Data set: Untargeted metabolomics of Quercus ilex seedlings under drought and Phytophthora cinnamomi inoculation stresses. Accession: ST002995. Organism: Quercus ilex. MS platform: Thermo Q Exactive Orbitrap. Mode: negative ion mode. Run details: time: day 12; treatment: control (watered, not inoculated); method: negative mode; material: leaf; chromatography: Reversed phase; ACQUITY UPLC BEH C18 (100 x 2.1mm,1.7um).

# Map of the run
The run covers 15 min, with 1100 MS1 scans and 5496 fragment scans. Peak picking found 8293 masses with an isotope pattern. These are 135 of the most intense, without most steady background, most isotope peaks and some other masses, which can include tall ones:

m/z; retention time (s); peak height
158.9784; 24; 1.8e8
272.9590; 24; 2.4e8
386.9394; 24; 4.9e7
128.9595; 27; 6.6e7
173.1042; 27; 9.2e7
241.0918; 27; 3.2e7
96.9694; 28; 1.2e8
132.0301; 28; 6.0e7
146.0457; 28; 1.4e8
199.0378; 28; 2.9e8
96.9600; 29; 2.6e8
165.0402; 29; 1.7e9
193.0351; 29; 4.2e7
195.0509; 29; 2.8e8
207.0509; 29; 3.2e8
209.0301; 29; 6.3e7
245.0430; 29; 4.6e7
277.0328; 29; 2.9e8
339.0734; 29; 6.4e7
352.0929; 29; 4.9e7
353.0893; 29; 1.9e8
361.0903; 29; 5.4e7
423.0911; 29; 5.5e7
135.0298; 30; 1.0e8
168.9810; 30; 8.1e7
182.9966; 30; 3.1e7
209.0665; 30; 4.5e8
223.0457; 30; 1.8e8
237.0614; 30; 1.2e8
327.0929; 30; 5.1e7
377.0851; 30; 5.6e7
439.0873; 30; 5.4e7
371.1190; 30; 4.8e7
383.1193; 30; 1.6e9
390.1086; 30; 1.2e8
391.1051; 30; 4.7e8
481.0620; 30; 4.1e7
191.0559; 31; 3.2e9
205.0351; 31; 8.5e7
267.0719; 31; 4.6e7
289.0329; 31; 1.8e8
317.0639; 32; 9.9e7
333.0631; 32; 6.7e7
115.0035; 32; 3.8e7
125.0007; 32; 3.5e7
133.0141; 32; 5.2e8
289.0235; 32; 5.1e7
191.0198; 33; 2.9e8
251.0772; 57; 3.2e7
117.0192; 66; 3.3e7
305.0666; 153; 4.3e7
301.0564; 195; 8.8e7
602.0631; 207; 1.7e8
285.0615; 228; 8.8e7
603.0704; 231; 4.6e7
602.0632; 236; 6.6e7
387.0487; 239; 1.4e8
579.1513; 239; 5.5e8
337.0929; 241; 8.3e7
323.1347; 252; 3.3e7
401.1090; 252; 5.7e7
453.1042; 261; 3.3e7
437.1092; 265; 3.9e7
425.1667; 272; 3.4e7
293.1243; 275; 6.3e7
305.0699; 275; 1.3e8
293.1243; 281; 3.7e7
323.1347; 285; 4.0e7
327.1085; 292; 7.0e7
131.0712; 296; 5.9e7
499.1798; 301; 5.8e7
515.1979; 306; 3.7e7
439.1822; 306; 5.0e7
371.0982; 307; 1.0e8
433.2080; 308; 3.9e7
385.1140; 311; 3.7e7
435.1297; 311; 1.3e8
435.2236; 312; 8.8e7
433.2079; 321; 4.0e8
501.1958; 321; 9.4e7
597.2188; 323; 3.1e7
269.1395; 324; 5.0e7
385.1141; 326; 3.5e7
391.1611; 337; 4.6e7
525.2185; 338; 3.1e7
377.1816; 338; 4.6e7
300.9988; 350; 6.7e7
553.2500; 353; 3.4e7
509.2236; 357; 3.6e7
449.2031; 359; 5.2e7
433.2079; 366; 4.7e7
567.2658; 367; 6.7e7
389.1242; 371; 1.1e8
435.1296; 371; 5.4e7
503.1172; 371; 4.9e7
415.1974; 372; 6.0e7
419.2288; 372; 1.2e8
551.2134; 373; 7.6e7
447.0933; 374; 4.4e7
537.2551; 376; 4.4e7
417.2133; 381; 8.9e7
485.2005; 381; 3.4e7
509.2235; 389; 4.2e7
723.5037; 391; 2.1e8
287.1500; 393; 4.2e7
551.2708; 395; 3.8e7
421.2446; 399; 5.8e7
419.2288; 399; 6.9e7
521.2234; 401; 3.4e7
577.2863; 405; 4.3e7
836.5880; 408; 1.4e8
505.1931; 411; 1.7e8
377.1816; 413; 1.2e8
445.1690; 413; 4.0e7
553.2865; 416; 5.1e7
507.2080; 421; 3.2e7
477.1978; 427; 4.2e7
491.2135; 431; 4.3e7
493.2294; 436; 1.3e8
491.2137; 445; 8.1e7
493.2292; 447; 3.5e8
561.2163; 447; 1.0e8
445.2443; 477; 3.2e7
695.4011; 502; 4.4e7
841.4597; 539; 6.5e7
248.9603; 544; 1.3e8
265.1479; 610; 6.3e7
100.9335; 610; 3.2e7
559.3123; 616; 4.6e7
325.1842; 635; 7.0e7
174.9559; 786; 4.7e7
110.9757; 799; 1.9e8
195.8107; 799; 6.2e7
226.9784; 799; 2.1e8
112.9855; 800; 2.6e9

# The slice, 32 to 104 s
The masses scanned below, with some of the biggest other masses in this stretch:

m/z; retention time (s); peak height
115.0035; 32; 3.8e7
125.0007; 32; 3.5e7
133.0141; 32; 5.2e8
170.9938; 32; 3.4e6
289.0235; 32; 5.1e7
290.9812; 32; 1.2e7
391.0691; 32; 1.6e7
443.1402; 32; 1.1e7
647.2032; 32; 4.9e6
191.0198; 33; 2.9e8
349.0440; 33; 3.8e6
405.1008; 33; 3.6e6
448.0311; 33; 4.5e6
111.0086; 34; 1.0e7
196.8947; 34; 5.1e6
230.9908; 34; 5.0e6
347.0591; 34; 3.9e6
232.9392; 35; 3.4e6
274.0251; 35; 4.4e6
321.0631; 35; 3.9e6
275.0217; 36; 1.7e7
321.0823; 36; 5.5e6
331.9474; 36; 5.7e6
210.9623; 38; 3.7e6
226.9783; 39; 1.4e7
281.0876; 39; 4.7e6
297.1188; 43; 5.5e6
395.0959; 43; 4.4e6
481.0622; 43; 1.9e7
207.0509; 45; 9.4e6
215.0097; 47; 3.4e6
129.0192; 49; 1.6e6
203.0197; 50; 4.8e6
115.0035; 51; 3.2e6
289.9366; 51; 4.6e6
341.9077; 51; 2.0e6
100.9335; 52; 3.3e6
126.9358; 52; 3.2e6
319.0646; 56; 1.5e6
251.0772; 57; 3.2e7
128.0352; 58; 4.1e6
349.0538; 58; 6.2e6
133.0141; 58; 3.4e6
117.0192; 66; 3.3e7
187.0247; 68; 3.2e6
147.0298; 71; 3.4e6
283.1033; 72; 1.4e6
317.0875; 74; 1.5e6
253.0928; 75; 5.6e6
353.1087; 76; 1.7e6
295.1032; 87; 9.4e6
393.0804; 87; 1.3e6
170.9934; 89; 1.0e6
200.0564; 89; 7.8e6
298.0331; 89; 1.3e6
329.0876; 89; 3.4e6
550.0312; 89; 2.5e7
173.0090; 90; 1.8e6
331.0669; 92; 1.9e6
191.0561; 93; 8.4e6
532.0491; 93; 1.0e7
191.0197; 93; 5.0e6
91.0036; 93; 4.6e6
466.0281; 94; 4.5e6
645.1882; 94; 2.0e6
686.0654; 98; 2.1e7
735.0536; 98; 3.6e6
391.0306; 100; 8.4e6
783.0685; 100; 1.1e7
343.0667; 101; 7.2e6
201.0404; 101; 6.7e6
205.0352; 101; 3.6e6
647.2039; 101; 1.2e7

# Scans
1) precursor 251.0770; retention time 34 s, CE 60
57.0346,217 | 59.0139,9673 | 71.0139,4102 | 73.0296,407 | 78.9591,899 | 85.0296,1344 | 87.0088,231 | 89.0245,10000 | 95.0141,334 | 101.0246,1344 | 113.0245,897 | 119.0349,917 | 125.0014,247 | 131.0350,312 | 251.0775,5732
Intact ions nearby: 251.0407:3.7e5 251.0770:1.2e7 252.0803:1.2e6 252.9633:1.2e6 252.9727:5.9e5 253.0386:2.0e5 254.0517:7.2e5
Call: Ion C9H15O8-, likely [M-H]- of C9H16O8; structure open. Estimated probability 0.98.
Possible structures for C9H16O8 [M-H]- (probability): CC(OC1OC(CO)C(O)C(O)C1O)C(=O)O (in silico) (15%); none of these (85%)

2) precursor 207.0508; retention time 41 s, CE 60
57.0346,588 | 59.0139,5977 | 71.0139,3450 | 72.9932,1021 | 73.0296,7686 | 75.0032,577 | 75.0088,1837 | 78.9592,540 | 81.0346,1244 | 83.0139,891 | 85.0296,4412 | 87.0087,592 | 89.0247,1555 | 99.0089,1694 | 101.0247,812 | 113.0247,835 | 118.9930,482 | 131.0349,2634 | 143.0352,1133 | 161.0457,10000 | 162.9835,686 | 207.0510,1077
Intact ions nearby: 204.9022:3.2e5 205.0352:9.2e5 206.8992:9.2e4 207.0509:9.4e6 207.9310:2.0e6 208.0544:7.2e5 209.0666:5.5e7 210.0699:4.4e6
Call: Level 3: related to the [M+HCOO]- ion of Ribono-1,4-lactone, O=C1OC(CO)C(O)C1O, with +CH2 (+14.0157 Da). Formula C6H10O5, [M+HCOO]-. Treat the relationship as a lead only.

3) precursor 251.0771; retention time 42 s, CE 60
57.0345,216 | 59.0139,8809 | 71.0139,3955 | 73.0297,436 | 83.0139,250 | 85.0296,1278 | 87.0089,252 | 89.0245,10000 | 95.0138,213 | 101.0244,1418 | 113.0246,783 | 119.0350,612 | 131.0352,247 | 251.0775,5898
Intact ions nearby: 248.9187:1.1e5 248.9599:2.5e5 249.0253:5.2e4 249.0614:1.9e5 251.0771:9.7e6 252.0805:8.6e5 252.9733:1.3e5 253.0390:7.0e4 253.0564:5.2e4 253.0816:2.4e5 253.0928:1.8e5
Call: Ion formula C9H15O8-; adduct and structure open. Estimated probability 1.00.

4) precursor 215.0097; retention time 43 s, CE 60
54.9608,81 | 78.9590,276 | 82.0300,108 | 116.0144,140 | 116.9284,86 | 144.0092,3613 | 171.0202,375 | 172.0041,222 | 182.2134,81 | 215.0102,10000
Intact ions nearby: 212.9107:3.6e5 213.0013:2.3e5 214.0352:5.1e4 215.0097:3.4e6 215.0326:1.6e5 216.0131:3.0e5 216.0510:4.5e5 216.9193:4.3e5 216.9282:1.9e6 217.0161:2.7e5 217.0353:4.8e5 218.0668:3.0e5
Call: Ion C10H3N2O4-, likely [M-H]- of C10H4N2O4; structure open. Estimated probability 0.99.
Possible structures for C10H4N2O4 [M-H]- (probability): pyrrolo[3,4-f]isoindole-1,3,5,7-tetrone, O=c1[nH]c(=O)c2cc3c(=O)[nH]c(=O)c3cc12 (49%); pyrrolo[3,4-e]isoindole-1,3,6,8-tetrone, O=c1[nH]c(=O)c2c1ccc1c(=O)[nH]c(=O)c12 (11%); 3,5-diiminofuro[3,4-f][2]benzofuran-1,7-dione, N=c1oc(=O)c2cc3c(=O)oc(=N)c3cc12 (4%); none of these (36%)

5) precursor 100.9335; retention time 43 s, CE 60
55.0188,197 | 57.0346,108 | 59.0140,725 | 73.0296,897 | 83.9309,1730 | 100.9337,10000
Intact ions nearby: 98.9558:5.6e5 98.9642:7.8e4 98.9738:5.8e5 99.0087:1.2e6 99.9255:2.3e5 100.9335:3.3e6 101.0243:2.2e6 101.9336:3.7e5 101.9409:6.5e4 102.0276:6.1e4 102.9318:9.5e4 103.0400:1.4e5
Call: Not annotated.

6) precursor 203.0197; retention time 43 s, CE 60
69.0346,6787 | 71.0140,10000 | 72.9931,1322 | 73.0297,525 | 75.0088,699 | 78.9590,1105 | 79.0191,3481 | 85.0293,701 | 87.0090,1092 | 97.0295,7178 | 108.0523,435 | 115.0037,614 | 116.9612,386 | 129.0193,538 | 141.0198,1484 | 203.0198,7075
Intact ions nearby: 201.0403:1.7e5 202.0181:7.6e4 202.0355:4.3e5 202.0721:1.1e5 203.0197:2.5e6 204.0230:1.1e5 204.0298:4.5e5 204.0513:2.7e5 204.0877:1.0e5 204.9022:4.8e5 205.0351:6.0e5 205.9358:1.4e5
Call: Ion formula C7H7O7-; adduct and structure open. Estimated probability 1.00.

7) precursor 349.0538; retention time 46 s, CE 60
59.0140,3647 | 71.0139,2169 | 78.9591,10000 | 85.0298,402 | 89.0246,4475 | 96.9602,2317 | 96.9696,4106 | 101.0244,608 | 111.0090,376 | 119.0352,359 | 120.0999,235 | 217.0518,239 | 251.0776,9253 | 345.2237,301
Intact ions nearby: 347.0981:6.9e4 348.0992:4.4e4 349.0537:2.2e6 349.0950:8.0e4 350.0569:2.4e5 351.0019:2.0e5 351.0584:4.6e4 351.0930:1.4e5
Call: Ion formula C9H18O12P-; adduct and structure open. Estimated probability 0.94.

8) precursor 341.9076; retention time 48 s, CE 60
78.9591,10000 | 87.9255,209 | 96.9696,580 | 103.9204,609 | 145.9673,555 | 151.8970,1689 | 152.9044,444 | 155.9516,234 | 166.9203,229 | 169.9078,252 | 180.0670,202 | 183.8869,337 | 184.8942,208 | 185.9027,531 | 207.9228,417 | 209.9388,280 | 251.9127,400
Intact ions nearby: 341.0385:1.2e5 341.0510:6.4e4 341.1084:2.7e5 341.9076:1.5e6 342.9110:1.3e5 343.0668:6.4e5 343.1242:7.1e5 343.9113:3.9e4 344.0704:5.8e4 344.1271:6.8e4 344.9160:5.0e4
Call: Likely inorganic or metal-containing ion. Estimated probability 0.80.

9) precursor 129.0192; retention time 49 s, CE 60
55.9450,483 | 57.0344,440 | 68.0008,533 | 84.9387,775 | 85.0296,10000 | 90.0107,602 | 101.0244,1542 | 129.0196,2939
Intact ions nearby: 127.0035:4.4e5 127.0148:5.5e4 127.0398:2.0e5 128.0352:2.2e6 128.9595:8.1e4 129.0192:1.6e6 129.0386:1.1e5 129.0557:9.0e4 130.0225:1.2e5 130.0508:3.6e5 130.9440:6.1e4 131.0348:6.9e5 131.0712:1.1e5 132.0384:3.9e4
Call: Ion formula C5H5O4-; adduct and structure open. Estimated probability 1.00.

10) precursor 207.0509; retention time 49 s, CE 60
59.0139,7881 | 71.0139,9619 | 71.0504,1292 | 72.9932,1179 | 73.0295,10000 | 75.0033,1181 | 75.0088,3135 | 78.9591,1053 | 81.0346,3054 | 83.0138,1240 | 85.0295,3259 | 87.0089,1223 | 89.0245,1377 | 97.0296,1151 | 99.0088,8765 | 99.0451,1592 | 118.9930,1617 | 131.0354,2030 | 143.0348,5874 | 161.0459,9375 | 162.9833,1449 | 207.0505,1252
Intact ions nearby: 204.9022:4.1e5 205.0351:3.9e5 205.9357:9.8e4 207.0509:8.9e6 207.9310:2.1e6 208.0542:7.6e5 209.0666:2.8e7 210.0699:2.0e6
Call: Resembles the [M+HCOO]- spectrum of Ribono-1,4-lactone (O=C1OC(CO)C(O)C1O, m/z 193.0354); the precursor differs by +CH2. So [M+HCOO]- of C6H10O5. The link is tentative.

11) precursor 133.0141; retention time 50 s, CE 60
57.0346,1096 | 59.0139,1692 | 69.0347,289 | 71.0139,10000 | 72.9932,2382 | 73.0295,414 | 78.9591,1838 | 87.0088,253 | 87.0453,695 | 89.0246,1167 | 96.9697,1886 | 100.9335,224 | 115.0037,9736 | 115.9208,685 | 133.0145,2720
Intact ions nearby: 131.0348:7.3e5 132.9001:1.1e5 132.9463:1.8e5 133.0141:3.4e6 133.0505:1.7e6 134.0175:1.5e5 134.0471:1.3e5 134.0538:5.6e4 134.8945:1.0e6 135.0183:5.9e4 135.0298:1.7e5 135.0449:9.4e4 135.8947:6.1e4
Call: Tentative: Malic acid (C4H6O5, [M-H]-), O=C(O)CC(O)C(=O)O, or a close isomer. Compound class: Organic acids and derivatives / Hydroxy acids and derivatives.

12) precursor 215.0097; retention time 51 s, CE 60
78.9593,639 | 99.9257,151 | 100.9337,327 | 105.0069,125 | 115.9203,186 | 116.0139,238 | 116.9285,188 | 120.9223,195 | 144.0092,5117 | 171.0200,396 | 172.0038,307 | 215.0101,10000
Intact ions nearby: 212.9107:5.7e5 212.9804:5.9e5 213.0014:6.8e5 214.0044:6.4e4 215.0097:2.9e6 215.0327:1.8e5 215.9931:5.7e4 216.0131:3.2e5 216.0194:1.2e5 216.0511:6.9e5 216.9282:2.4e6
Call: Ion C10H3N2O4-, likely [M-H]- of C10H4N2O4; structure open. Estimated probability 0.98.
Possible structures for C10H4N2O4 [M-H]- (probability): pyrrolo[3,4-f]isoindole-1,3,5,7-tetrone, O=c1[nH]c(=O)c2cc3c(=O)[nH]c(=O)c3cc12 (49%); pyrrolo[3,4-e]isoindole-1,3,6,8-tetrone, O=c1[nH]c(=O)c2c1ccc1c(=O)[nH]c(=O)c12 (11%); 3,5-diiminofuro[3,4-f][2]benzofuran-1,7-dione, N=c1oc(=O)c2cc3c(=O)oc(=N)c3cc12 (4%); none of these (36%)

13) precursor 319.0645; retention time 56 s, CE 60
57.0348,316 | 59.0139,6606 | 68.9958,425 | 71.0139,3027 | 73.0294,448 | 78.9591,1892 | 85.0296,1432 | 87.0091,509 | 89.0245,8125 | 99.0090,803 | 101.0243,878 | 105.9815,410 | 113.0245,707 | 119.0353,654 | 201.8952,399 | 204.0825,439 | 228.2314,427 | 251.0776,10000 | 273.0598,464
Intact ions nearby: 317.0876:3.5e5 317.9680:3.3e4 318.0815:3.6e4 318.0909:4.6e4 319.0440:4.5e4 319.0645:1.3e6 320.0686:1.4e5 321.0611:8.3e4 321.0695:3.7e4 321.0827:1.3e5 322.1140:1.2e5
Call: This mass peaks at the same time as that of scan 1, and the two masses fit one molecule, C9H16O8, as [M-H]- there and [M-H+HCOONa]- here. The ion is then C10H16NaO10-.

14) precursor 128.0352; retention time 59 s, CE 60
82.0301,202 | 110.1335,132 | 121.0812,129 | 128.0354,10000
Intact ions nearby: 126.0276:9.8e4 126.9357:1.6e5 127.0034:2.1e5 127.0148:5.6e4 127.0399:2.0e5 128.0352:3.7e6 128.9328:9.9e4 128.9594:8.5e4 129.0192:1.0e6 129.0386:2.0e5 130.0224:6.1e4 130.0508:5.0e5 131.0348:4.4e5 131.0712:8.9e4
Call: Losses from the precursor: CH2O2 to 82.0301. Ion formula C5H6NO3-; adduct and structure open.

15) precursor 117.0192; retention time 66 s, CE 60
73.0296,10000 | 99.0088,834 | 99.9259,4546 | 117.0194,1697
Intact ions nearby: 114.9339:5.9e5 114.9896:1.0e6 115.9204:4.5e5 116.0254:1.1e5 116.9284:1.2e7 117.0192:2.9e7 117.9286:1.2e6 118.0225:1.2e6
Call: Losses from the precursor: CO2 to 73.0296. [M-H]- of C4H6O4, probably Succinic acid, O=C(O)CCC(=O)O. Estimated probability 0.75.
Possible structures for C4H6O4 [M-H]- (probability): Succinic acid, O=C(O)CCC(=O)O (75%); none of these (25%)

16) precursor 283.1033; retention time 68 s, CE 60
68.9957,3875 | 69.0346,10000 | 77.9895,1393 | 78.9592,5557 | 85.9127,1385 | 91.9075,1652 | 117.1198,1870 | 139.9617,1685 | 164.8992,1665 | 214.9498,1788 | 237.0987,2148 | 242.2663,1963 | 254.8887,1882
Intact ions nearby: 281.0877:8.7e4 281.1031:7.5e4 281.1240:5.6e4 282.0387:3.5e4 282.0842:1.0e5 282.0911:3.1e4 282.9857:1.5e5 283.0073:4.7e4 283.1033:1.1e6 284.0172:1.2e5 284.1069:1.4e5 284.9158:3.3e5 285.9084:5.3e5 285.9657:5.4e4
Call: Losses from the precursor: CH2O2 to 237.0987. Ion formula probably C10H19O9-. Another ion of the same compound would help confirm this. Some main peaks are unassigned, so the spectrum may be mixed.

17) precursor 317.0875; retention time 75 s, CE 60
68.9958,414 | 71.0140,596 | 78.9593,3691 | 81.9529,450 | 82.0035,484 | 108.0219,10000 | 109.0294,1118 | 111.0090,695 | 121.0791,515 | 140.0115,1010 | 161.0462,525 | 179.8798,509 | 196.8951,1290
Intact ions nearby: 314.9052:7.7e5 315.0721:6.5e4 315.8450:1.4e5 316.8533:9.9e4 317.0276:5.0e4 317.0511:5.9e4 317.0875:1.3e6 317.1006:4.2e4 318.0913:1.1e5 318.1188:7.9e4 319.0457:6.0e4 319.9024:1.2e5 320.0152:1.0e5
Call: Ion formula C13H17O9-; adduct and structure open. Estimated probability 0.99.

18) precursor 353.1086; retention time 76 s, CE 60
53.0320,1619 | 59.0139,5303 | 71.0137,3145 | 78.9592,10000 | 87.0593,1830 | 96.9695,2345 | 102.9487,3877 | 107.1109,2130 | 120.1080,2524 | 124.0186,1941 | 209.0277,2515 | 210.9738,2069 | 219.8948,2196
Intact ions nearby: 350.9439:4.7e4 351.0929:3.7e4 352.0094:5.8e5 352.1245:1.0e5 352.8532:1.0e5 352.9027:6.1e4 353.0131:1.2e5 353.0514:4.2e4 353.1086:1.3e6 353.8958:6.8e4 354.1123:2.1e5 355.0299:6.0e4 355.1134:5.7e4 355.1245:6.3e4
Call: By mass alone: 71.0137 C3H3O2-, 59.0139 C2H3O2-.

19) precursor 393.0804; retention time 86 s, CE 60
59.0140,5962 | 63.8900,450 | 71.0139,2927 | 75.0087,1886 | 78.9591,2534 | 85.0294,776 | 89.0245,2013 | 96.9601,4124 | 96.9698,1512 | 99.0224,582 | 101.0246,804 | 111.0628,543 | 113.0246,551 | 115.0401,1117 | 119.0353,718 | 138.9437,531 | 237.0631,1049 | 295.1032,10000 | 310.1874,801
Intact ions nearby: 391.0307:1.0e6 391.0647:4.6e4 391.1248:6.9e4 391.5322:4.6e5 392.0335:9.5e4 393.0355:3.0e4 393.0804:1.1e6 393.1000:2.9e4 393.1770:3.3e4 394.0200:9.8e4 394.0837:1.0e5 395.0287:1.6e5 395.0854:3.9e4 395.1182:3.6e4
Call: Losses from the precursor: H3PO4 to 295.1032. Ion C11H22O13P-, likely [M-H]- of C11H23O13P; structure open. Estimated probability 0.81.

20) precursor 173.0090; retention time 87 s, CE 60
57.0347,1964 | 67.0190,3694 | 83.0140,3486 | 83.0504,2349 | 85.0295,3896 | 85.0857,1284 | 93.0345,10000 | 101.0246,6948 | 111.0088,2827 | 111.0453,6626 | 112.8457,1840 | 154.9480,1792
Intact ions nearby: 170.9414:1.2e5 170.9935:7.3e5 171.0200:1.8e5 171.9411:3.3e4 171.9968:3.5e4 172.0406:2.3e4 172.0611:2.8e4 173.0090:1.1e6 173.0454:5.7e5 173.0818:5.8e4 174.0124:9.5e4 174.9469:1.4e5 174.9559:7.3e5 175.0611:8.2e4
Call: Ion formula C6H5O6-; adduct and structure open.

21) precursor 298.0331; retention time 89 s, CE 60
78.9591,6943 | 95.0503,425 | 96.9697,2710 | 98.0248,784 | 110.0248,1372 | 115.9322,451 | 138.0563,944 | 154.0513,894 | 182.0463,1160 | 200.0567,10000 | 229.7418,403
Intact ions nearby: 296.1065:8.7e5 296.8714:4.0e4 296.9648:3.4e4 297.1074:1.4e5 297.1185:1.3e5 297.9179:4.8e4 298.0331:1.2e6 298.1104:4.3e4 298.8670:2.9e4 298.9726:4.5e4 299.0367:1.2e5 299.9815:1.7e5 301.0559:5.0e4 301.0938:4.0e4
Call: Ion formula probably C8H13NO9P-. Estimated probability 0.62.

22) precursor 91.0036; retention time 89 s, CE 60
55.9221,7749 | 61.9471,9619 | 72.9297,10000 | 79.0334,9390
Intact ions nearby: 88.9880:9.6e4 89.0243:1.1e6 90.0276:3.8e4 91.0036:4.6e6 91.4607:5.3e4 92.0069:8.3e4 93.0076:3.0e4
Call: Ion formula probably C2H3O4-. Some main peaks are unassigned, so the spectrum may be mixed.

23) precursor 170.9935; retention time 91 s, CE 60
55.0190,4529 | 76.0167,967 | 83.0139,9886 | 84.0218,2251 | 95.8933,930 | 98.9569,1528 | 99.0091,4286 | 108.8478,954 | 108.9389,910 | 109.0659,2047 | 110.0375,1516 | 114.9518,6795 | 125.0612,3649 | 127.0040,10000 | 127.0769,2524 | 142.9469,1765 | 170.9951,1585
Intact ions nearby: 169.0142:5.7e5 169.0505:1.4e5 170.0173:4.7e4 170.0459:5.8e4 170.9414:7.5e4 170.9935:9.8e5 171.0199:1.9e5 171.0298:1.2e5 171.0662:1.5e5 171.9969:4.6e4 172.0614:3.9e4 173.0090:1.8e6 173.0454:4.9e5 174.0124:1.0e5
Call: Ion C6H3O6-, likely [M-H]- of C6H4O6; structure open. Estimated probability 0.96.

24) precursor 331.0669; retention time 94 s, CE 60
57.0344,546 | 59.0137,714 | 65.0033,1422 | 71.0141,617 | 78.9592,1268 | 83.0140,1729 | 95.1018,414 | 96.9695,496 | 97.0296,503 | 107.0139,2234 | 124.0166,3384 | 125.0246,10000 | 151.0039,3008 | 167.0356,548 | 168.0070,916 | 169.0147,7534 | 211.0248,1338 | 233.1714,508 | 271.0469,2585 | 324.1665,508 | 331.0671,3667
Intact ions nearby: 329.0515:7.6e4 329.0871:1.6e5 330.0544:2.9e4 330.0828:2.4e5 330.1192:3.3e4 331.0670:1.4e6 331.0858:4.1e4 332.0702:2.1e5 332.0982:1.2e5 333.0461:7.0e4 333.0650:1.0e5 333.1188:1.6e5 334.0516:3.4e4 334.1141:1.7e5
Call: Ion formula C13H15O10-; adduct and structure open. Estimated probability 1.00.

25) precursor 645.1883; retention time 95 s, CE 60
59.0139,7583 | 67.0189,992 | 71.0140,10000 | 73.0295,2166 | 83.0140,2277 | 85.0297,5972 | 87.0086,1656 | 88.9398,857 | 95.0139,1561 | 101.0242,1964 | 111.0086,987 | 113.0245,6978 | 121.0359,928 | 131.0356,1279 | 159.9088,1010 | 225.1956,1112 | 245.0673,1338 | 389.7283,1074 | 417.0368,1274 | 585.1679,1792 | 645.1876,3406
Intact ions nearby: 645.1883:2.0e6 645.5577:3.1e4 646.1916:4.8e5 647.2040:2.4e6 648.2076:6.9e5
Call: Ion formula probably C24H37O20-. Estimated probability 0.74.

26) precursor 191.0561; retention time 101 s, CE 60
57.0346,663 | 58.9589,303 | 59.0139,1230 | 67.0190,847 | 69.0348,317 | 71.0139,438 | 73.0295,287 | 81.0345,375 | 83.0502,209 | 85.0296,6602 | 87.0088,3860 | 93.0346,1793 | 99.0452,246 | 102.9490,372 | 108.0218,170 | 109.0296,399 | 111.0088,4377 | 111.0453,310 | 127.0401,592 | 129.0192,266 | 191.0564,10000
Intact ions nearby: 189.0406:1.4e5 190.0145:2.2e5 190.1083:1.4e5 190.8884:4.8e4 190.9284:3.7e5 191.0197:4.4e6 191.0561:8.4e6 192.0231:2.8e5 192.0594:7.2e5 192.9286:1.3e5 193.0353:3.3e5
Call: C7H12O6, [M-H]-: Quinic acid or an isomer (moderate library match). O=C(O)C1(O)CC(O)C(O)C(O)C1. Class: Organic oxygen compounds > Organooxygen compounds.

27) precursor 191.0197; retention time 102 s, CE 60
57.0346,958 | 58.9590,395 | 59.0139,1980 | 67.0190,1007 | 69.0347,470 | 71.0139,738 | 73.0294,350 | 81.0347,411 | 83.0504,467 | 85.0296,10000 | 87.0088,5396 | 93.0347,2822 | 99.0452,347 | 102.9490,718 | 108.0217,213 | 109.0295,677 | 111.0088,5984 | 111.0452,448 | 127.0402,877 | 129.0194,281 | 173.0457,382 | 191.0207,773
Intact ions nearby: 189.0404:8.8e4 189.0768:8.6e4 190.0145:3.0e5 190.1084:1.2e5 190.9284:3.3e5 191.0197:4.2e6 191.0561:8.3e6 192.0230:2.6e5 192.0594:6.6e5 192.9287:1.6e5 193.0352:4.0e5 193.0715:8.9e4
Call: Formula C6H8O7, ion [M-H]-. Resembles Citric acid (O=C(O)CC(O)(CC(=O)O)C(=O)O) but not peak for peak; possibly an isomer. Belongs to Organic acids and derivatives > Carboxylic acids and derivatives.

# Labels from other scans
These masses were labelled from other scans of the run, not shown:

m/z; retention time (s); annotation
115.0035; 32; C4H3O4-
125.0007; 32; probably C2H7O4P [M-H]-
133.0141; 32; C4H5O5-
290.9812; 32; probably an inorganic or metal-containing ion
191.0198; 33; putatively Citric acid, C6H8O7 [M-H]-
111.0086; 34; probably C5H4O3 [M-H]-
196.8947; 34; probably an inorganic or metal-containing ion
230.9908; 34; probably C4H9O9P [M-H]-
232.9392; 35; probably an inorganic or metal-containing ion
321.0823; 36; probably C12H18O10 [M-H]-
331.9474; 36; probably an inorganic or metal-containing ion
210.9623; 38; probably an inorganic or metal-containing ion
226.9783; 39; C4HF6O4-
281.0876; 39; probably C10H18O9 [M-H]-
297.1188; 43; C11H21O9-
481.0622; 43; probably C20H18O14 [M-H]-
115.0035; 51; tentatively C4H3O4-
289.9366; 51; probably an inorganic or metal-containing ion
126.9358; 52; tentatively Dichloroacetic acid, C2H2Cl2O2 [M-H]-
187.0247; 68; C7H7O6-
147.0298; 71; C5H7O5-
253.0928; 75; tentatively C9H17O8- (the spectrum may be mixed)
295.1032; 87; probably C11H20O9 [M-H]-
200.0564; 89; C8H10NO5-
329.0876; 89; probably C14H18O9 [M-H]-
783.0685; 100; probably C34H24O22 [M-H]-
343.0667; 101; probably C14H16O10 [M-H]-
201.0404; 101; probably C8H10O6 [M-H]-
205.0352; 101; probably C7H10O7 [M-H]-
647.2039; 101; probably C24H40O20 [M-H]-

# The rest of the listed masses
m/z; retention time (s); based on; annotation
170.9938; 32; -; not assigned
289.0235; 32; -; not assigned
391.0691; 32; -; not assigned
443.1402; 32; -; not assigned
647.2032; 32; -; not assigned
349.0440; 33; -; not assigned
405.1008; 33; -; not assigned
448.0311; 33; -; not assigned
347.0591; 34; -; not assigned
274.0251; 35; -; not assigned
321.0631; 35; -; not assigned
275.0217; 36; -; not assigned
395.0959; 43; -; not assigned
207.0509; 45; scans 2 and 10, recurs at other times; probably C6H10O5 [M+HCOO]- (perhaps background, or a peak's tail)
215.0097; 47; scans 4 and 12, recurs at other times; probably C10H4N2O4 [M-H]- (perhaps background, or a peak's tail)
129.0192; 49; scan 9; C5H5O4-
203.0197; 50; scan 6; C7H7O7-
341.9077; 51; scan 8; probably an inorganic or metal-containing ion
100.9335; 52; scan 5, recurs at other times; not assigned (perhaps background, or a peak's tail)
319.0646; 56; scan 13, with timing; probably [M-H+HCOONa]- of the molecule that gives 251.0772 (C9H16O8)
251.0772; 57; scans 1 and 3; probably C9H16O8 [M-H]-
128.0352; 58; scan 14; probably C5H6NO3-
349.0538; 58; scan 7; C9H18O12P-
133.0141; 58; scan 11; tentatively Malic acid or an isomer, C4H6O5 [M-H]-
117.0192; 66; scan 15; likely Succinic acid, C4H6O4 [M-H]-
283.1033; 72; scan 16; tentatively C10H19O9- (the spectrum may be mixed)
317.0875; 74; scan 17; C13H17O9-
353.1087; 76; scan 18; not assigned
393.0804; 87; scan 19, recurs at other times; probably C11H23O13P [M-H]- (perhaps background, or a peak's tail)
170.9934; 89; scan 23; probably C6H4O6 [M-H]-
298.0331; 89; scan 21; tentatively C8H13NO9P-
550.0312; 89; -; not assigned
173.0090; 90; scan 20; probably C6H5O6-
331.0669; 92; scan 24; C13H15O10-
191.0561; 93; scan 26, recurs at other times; tentatively Quinic acid or an isomer, C7H12O6 [M-H]- (perhaps background, or a peak's tail)
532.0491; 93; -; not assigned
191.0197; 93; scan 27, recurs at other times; tentatively Citric acid or an isomer, C6H8O7 [M-H]- (perhaps background, or a peak's tail)
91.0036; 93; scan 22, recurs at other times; tentatively C2H3O4- (the spectrum may be mixed) (perhaps background, or a peak's tail)
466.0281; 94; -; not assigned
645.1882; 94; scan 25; tentatively C24H37O20-
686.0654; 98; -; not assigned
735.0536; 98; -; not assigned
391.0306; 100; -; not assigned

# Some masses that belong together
- At 57 s, 2 masses probably come from one molecule, C9H16O8: 251.0772 [M-H]- and 319.0646 [M-H+HCOONa]-.